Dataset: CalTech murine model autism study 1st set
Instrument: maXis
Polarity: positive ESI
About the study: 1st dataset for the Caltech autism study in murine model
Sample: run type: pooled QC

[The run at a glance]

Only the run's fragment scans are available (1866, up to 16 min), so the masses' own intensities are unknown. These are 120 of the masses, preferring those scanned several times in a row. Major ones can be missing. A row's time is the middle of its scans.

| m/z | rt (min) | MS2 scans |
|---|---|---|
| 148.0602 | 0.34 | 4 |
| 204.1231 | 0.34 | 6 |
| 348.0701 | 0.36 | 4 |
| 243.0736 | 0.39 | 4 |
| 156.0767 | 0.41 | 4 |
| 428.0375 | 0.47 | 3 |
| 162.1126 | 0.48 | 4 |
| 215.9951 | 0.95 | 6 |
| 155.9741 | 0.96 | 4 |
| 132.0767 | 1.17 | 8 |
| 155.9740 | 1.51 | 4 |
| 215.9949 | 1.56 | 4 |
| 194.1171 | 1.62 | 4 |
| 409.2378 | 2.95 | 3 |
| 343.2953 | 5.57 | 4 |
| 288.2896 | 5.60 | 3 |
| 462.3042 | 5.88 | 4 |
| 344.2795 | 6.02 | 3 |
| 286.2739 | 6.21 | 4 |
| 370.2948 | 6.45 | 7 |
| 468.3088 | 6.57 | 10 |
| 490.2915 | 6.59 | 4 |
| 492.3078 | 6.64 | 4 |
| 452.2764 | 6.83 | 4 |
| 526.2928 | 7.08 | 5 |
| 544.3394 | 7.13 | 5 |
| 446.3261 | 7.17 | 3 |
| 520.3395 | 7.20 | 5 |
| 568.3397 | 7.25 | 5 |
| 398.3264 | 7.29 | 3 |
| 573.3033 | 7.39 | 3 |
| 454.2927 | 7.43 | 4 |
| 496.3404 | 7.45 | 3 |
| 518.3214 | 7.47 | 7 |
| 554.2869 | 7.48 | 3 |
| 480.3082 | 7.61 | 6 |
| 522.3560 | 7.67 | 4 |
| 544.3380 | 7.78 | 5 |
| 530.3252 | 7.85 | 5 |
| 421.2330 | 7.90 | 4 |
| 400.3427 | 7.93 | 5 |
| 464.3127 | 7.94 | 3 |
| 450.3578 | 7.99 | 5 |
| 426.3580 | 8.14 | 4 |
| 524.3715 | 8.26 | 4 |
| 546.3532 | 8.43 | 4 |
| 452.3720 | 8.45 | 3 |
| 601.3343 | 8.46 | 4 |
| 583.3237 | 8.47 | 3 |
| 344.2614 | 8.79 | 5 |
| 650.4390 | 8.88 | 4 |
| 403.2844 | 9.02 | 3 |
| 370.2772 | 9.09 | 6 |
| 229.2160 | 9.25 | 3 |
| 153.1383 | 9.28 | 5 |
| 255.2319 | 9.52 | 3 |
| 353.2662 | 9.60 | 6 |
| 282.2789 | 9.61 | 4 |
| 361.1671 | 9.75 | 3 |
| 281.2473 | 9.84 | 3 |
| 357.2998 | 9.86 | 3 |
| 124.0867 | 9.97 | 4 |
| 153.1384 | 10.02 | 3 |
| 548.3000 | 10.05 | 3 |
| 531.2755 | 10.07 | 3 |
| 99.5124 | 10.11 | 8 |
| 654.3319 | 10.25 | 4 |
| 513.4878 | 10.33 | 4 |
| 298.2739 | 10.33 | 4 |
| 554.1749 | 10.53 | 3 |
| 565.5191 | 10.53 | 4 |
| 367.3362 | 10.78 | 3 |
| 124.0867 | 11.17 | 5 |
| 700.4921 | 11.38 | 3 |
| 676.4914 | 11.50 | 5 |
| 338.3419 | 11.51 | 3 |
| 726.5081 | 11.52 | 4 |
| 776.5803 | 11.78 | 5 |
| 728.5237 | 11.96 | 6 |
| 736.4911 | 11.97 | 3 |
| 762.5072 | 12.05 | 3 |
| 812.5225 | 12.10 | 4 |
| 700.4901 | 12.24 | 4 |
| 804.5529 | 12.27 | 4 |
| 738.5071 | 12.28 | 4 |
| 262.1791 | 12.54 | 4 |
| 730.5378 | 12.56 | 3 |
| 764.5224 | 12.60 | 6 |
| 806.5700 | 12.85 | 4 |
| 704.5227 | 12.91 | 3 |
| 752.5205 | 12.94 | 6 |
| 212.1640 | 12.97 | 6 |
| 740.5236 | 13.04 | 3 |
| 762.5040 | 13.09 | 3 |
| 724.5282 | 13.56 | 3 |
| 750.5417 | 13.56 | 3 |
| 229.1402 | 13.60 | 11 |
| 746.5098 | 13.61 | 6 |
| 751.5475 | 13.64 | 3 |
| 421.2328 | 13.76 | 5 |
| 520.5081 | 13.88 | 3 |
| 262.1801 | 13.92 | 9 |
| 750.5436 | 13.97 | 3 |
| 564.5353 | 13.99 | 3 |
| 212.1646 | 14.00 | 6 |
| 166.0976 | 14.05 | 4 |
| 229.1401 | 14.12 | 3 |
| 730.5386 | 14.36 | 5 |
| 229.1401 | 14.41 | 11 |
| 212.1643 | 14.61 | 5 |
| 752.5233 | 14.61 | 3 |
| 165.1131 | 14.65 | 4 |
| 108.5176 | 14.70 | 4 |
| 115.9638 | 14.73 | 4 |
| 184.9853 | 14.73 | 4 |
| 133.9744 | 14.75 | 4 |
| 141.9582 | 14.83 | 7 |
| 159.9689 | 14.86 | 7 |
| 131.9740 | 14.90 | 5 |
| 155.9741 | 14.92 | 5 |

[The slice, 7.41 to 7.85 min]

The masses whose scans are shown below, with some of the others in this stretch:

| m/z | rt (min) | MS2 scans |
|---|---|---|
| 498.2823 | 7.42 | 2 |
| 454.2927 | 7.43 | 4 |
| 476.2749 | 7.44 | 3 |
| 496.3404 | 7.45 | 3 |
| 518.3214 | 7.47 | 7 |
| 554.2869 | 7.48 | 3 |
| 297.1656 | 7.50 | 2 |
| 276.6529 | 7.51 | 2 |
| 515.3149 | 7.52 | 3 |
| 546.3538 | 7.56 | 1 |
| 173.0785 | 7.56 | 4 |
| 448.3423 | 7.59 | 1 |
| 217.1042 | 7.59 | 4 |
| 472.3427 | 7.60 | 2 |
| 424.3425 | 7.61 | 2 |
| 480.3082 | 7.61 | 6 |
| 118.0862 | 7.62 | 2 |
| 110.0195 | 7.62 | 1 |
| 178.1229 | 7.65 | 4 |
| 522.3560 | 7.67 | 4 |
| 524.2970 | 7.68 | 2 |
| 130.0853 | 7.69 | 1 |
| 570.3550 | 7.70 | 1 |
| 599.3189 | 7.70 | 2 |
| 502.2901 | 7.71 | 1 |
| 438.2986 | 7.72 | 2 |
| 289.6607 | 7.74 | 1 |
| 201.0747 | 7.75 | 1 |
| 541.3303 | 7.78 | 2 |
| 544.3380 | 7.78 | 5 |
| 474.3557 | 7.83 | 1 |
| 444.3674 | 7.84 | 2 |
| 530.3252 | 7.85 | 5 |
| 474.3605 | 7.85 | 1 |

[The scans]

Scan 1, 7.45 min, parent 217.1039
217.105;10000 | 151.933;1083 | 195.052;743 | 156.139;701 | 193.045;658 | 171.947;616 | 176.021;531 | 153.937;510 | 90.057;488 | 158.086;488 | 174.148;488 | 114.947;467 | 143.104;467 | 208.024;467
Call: Precursor loses C2H2O3 to 143.104.

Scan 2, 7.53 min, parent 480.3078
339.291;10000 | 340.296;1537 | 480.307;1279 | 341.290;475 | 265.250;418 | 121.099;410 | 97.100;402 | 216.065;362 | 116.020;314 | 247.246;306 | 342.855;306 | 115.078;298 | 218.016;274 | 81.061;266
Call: [M+H]+ of LPE 18:1, C23H46NO7P (rule-based lipid annotation).
Assigned peaks:
m/z 339.291 C21H39O3+
m/z 480.307 C23H47NO7P+ (precursor)

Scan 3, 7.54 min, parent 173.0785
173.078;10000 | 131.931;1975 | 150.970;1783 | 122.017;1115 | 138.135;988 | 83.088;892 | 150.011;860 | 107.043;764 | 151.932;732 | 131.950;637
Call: Ion formula probably C6H14NaO4+. The call may need more than this one scan.

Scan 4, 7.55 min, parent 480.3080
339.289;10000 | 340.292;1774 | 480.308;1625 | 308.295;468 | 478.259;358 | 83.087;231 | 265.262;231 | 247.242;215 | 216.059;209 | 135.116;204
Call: Fragments are those of a lysophosphatidylethanolamine. Mass fits LPE 18:1, C23H46NO7P, as [M+H]+.
Assigned peaks:
m/z 308.295 C20H38NO+
m/z 339.289 C21H39O3+
m/z 480.308 C23H47NO7P+ (precursor)

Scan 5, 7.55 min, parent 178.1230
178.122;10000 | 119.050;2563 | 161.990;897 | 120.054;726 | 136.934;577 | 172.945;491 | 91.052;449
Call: Ion formula probably C11H16NO+.

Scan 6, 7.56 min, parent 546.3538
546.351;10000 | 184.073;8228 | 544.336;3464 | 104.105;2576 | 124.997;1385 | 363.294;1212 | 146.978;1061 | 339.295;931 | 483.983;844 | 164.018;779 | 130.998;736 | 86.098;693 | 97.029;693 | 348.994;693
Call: Likely the lipid LPC 20:3 (C28H52NO7P, [M+H]+).

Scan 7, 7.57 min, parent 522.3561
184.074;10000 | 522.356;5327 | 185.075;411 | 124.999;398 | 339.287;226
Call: The ion is C26H53NO7P+.
Assigned peaks:
m/z 184.074 C5H15NO4P+
m/z 522.356 C26H53NO7P+ (precursor)

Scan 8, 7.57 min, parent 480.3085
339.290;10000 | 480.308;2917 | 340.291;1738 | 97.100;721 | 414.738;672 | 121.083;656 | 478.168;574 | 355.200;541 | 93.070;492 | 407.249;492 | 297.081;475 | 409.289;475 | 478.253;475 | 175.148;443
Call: Level 3: LPE 18:1 | C23H46NO7P | [M+H]+.
Assigned peaks:
m/z 93.070 C7H9+
m/z 175.148 C13H19+
m/z 339.290 C21H39O3+
m/z 480.308 C23H47NO7P+ (precursor)

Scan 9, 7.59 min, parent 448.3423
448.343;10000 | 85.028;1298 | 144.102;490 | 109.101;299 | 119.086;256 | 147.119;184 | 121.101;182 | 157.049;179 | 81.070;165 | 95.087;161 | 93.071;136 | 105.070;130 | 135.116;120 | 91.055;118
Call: C27H45NO4, [M+H]+: CAR 20:4 or an isomer (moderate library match).
Assigned peaks:
m/z 81.070 C6H9+
m/z 85.028 C4H5O2+
m/z 91.055 C7H7+
m/z 93.071 C7H9+
m/z 105.070 C8H9+
m/z 109.101 C8H13+
m/z 119.086 C9H11+
m/z 121.101 C9H13+
m/z 135.116 C10H15+
m/z 144.102 C7H14NO2+
m/z 157.049 C7H9O4+

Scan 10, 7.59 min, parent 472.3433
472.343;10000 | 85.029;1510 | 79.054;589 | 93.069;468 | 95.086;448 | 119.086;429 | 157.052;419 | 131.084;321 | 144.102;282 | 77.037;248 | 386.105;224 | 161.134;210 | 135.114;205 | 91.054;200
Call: No annotation.

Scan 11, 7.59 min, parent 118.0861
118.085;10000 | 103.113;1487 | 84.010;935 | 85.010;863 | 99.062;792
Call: The ion is C5H12NO2+.

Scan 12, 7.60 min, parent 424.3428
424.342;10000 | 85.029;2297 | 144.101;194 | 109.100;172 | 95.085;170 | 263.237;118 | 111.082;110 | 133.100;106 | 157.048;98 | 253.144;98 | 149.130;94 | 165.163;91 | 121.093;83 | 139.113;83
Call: The ion is C25H46NO4+.
Assigned peaks:
m/z 85.029 C4H5O2+
m/z 95.085 C7H11+
m/z 109.100 C8H13+
m/z 133.100 C10H13+
m/z 144.101 C7H14NO2+
m/z 253.144 C14H21O4+
m/z 263.237 C18H31O+
m/z 424.342 C25H46NO4+ (precursor)

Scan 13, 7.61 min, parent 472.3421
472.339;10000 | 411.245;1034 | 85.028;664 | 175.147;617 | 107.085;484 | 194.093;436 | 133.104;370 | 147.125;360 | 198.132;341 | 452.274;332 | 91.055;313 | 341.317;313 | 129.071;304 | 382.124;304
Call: Unknown.

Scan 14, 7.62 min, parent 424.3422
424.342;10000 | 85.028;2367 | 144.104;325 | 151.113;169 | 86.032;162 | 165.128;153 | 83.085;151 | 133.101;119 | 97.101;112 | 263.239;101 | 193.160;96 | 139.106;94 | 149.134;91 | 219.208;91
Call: The ion is C25H46NO4+. Class: Fatty Acyls.
Assigned peaks:
m/z 83.085 C6H11+
m/z 85.028 C4H5O2+
m/z 97.101 C7H13+
m/z 133.101 C10H13+
m/z 151.113 C10H15O+
m/z 165.128 C11H17O+
m/z 193.160 C13H21O+
m/z 424.342 C25H46NO4+ (precursor)

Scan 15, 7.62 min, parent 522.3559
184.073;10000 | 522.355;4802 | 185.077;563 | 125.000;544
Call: The ion is C26H53NO7P+.
Assigned peaks:
m/z 125.000 C2H6O4P+
m/z 184.073 C5H15NO4P+
m/z 522.355 C26H53NO7P+ (precursor)

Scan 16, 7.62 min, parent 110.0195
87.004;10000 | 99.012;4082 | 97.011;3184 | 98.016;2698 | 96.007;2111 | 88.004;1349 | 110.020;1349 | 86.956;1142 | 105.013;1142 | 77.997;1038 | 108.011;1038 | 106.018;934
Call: Likely inorganic or metal-containing ion.

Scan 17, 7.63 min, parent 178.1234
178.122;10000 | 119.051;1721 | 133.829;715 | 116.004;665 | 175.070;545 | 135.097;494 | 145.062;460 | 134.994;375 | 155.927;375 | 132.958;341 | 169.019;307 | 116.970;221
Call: The ion is C11H16NO+. A better scan would help confirm this.

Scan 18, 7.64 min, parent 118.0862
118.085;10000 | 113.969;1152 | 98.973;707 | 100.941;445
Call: The ion is C5H12NO2+.

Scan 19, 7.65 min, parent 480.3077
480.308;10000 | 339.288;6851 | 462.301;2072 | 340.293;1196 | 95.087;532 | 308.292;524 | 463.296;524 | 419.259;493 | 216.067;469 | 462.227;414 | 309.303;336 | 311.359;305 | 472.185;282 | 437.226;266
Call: LPE 18:1, C23H46NO7P, [M+H]+; lysophosphatidylethanolamine by its class-specific fragments.
Assigned peaks:
m/z 339.288 C21H39O3+
m/z 462.301 C23H45NO6P+ (H2O lost)
m/z 480.308 C23H47NO7P+ (precursor)

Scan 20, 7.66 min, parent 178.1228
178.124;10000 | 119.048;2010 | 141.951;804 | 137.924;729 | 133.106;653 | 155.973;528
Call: Ion formula probably C11H16NO+. A better scan would help confirm this.

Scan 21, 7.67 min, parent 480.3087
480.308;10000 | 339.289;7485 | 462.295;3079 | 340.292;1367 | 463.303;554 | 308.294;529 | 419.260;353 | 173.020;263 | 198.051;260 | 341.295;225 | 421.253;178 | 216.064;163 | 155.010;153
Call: Lipid: LPE 18:1 (C23H46NO7P, [M+H]+).
Assigned peaks:
m/z 308.294 C20H38NO+
m/z 339.289 C21H39O3+
m/z 462.295 C23H45NO6P+ (H2O lost)
m/z 480.308 C23H47NO7P+ (precursor)

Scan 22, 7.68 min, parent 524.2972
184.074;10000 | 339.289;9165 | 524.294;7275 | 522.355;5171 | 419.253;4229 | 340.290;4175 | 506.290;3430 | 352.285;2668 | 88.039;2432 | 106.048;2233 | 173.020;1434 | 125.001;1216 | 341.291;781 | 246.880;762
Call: Ion C24H47NO9P+, likely [M+H]+ of C24H46NO9P; structure open.
Assigned peaks:
m/z 88.039 C3H6NO2+
m/z 125.001 C2H6O4P+
m/z 173.020 C3H10O6P+
m/z 184.074 C5H15NO4P+
m/z 339.289 C21H39O3+
m/z 352.285 C21H38NO3+
m/z 419.253 C21H40O6P+
m/z 506.290 C24H45NO8P+ (H2O lost)
m/z 524.294 C24H47NO9P+ (precursor)

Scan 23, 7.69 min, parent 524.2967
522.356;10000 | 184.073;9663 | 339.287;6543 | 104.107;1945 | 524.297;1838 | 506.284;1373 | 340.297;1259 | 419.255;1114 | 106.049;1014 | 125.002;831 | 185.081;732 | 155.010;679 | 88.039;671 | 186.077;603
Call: The ion is C24H47NO9P+.
Assigned peaks:
m/z 88.039 C3H6NO2+
m/z 104.107 C5H14NO+
m/z 106.049 C3H8NO3+
m/z 155.010 C3H8O5P+
m/z 184.073 C5H15NO4P+
m/z 185.081 C9H13O4+
m/z 339.287 C21H39O3+
m/z 419.255 C21H40O6P+
m/z 506.284 C24H45NO8P+ (H2O lost)
m/z 524.297 C24H47NO9P+ (precursor)

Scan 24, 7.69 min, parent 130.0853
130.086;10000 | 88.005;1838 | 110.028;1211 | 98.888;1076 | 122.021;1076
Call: Ion formula probably C6H12NO2+.

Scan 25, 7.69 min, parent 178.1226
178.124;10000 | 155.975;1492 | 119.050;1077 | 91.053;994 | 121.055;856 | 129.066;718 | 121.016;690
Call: The ion is C11H16NO+.

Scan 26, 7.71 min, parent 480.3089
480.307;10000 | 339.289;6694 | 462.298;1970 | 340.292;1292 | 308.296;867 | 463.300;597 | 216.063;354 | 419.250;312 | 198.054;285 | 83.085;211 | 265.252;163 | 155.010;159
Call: LPE 18:1, C23H46NO7P, [M+H]+; lysophosphatidylethanolamine by its class-specific fragments. Double-bond position and branching are not determined.
Assigned peaks:
m/z 216.063 C5H15NO6P+
m/z 308.296 C20H38NO+
m/z 339.289 C21H39O3+
m/z 462.298 C23H45NO6P+ (H2O lost)
m/z 480.307 C23H47NO7P+ (precursor)

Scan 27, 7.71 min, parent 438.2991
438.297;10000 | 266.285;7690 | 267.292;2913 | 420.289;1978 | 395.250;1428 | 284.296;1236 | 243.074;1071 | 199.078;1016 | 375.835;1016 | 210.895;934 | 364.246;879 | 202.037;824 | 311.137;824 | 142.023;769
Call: Likely the lipid LPE O-16:1 (C21H44NO6P, [M+H]+). A better scan would help confirm this.
Assigned peaks:
m/z 266.285 C18H36N+
m/z 284.296 C18H38NO+
m/z 420.289 C21H43NO5P+ (H2O lost)
m/z 438.297 C21H45NO6P+ (precursor)

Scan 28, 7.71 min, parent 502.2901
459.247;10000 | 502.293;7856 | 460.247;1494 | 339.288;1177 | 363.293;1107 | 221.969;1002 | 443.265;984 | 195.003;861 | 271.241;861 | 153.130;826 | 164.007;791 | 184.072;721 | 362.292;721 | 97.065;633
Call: A weak lead: LPE 18:1, C23H46NO7P, [M+Na]+.
Assigned peaks:
m/z 97.065 C6H9O+
m/z 195.003 C3H9NaO6P+
m/z 459.247 C21H41NaO7P+ (C2H5N lost)
m/z 460.247 C20H40NNaO7P+ (C3H6 lost)
m/z 502.293 C23H46NNaO7P+ (precursor)

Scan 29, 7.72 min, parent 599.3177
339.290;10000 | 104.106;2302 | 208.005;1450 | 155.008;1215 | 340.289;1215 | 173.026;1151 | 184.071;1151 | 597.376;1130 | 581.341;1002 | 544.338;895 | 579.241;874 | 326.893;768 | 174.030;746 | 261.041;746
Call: A weak lead: LPI 18:1, C27H51O12P, [M+H]+. A better scan would help confirm this.
Assigned peaks:
m/z 339.290 C21H39O3+

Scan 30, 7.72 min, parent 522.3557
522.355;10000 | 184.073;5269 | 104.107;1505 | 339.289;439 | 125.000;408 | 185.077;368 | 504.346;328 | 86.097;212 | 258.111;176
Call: Lipid: LPC 18:1 (C26H52NO7P, [M+H]+).
Assigned peaks:
m/z 86.097 C5H12N+
m/z 104.107 C5H14NO+
m/z 125.000 C2H6O4P+
m/z 184.073 C5H15NO4P+
m/z 339.289 C21H39O3+
m/z 504.346 C26H51NO6P+ (H2O lost)
m/z 522.355 C26H53NO7P+ (precursor)

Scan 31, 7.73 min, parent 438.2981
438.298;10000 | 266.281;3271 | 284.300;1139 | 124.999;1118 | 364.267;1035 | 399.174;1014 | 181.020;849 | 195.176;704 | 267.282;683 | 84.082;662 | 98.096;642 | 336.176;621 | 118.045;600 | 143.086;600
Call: The ion is C21H45NO6P+. A better scan would help confirm this.

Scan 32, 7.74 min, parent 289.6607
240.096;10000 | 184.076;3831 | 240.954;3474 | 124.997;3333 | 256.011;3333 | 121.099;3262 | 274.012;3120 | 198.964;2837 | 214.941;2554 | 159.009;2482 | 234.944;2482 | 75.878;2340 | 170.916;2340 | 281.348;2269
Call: Unassigned.

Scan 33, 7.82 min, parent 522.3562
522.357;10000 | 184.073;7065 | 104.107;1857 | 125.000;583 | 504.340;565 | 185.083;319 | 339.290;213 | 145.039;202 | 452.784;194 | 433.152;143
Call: lysophosphatidylcholine; LPC 18:1; C26H52NO7P; [M+H]+. Double-bond position and branching are not determined.
Assigned peaks:
m/z 104.107 C5H14NO+
m/z 125.000 C2H6O4P+
m/z 184.073 C5H15NO4P+
m/z 522.357 C26H53NO7P+ (precursor)

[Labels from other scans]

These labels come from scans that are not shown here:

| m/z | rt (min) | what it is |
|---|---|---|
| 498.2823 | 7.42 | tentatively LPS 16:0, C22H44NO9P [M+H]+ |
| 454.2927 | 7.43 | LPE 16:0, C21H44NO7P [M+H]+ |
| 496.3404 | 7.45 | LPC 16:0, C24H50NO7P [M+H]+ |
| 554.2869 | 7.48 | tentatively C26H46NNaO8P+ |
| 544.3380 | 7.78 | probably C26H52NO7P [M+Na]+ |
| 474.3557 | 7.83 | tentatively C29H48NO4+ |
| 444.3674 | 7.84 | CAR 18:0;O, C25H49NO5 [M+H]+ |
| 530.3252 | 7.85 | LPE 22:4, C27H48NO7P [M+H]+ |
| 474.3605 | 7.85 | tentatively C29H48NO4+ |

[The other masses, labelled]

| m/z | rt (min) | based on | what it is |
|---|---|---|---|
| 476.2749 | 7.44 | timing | probably [M+Na]+ of the molecule that gives 454.2927 (LPE 16:0) |
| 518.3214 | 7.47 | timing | probably [M+Na]+ of the molecule that gives 496.3404 (LPC 16:0) |
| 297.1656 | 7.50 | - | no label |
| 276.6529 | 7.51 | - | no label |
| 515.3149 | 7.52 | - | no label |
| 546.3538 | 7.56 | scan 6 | likely LPC 20:3, C28H52NO7P [M+H]+ |
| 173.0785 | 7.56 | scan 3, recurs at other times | tentatively C6H14NaO4+ (perhaps background, or a peak's tail) |
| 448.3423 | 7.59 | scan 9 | tentatively CAR 20:4 or an isomer, C27H45NO4 [M+H]+ |
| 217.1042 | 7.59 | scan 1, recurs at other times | no label (perhaps background, or a peak's tail) |
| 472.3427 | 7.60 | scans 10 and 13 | no label |
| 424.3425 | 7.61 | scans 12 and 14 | C25H46NO4+ |
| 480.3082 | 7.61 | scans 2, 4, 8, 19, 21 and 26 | LPE 18:1, C23H46NO7P [M+H]+ |
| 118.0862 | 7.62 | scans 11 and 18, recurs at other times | probably C5H12NO2+ (perhaps background, or a peak's tail) |
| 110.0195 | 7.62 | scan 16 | probably an inorganic or metal-containing ion |
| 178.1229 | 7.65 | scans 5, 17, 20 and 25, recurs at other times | tentatively C11H16NO+ (perhaps background, or a peak's tail) |
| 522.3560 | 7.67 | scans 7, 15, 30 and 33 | LPC 18:1, C26H52NO7P [M+H]+ |
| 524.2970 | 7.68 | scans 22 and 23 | probably C24H46NO9P [M+H]+ |
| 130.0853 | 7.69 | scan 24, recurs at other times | tentatively C6H12NO2+ (perhaps background, or a peak's tail) |
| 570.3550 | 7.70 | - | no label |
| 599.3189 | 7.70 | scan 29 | tentatively LPI 18:1, C27H51O12P [M+H]+ |
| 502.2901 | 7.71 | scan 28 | tentatively LPE 18:1, C23H46NO7P [M+Na]+ |
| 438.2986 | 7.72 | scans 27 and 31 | likely LPE O-16:1, C21H44NO6P [M+H]+ |
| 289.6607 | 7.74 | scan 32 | no label |
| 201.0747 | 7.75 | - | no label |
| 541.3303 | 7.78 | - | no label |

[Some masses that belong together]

- At 7.43 min, 2 masses probably come from one molecule, LPE 16:0 (C21H44NO7P): 454.2927 [M+H]+ and 476.2749 [M+Na]+.
- At 7.45 min, 2 masses probably come from one molecule, LPC 16:0 (C24H50NO7P): 496.3404 [M+H]+ and 518.3214 [M+Na]+.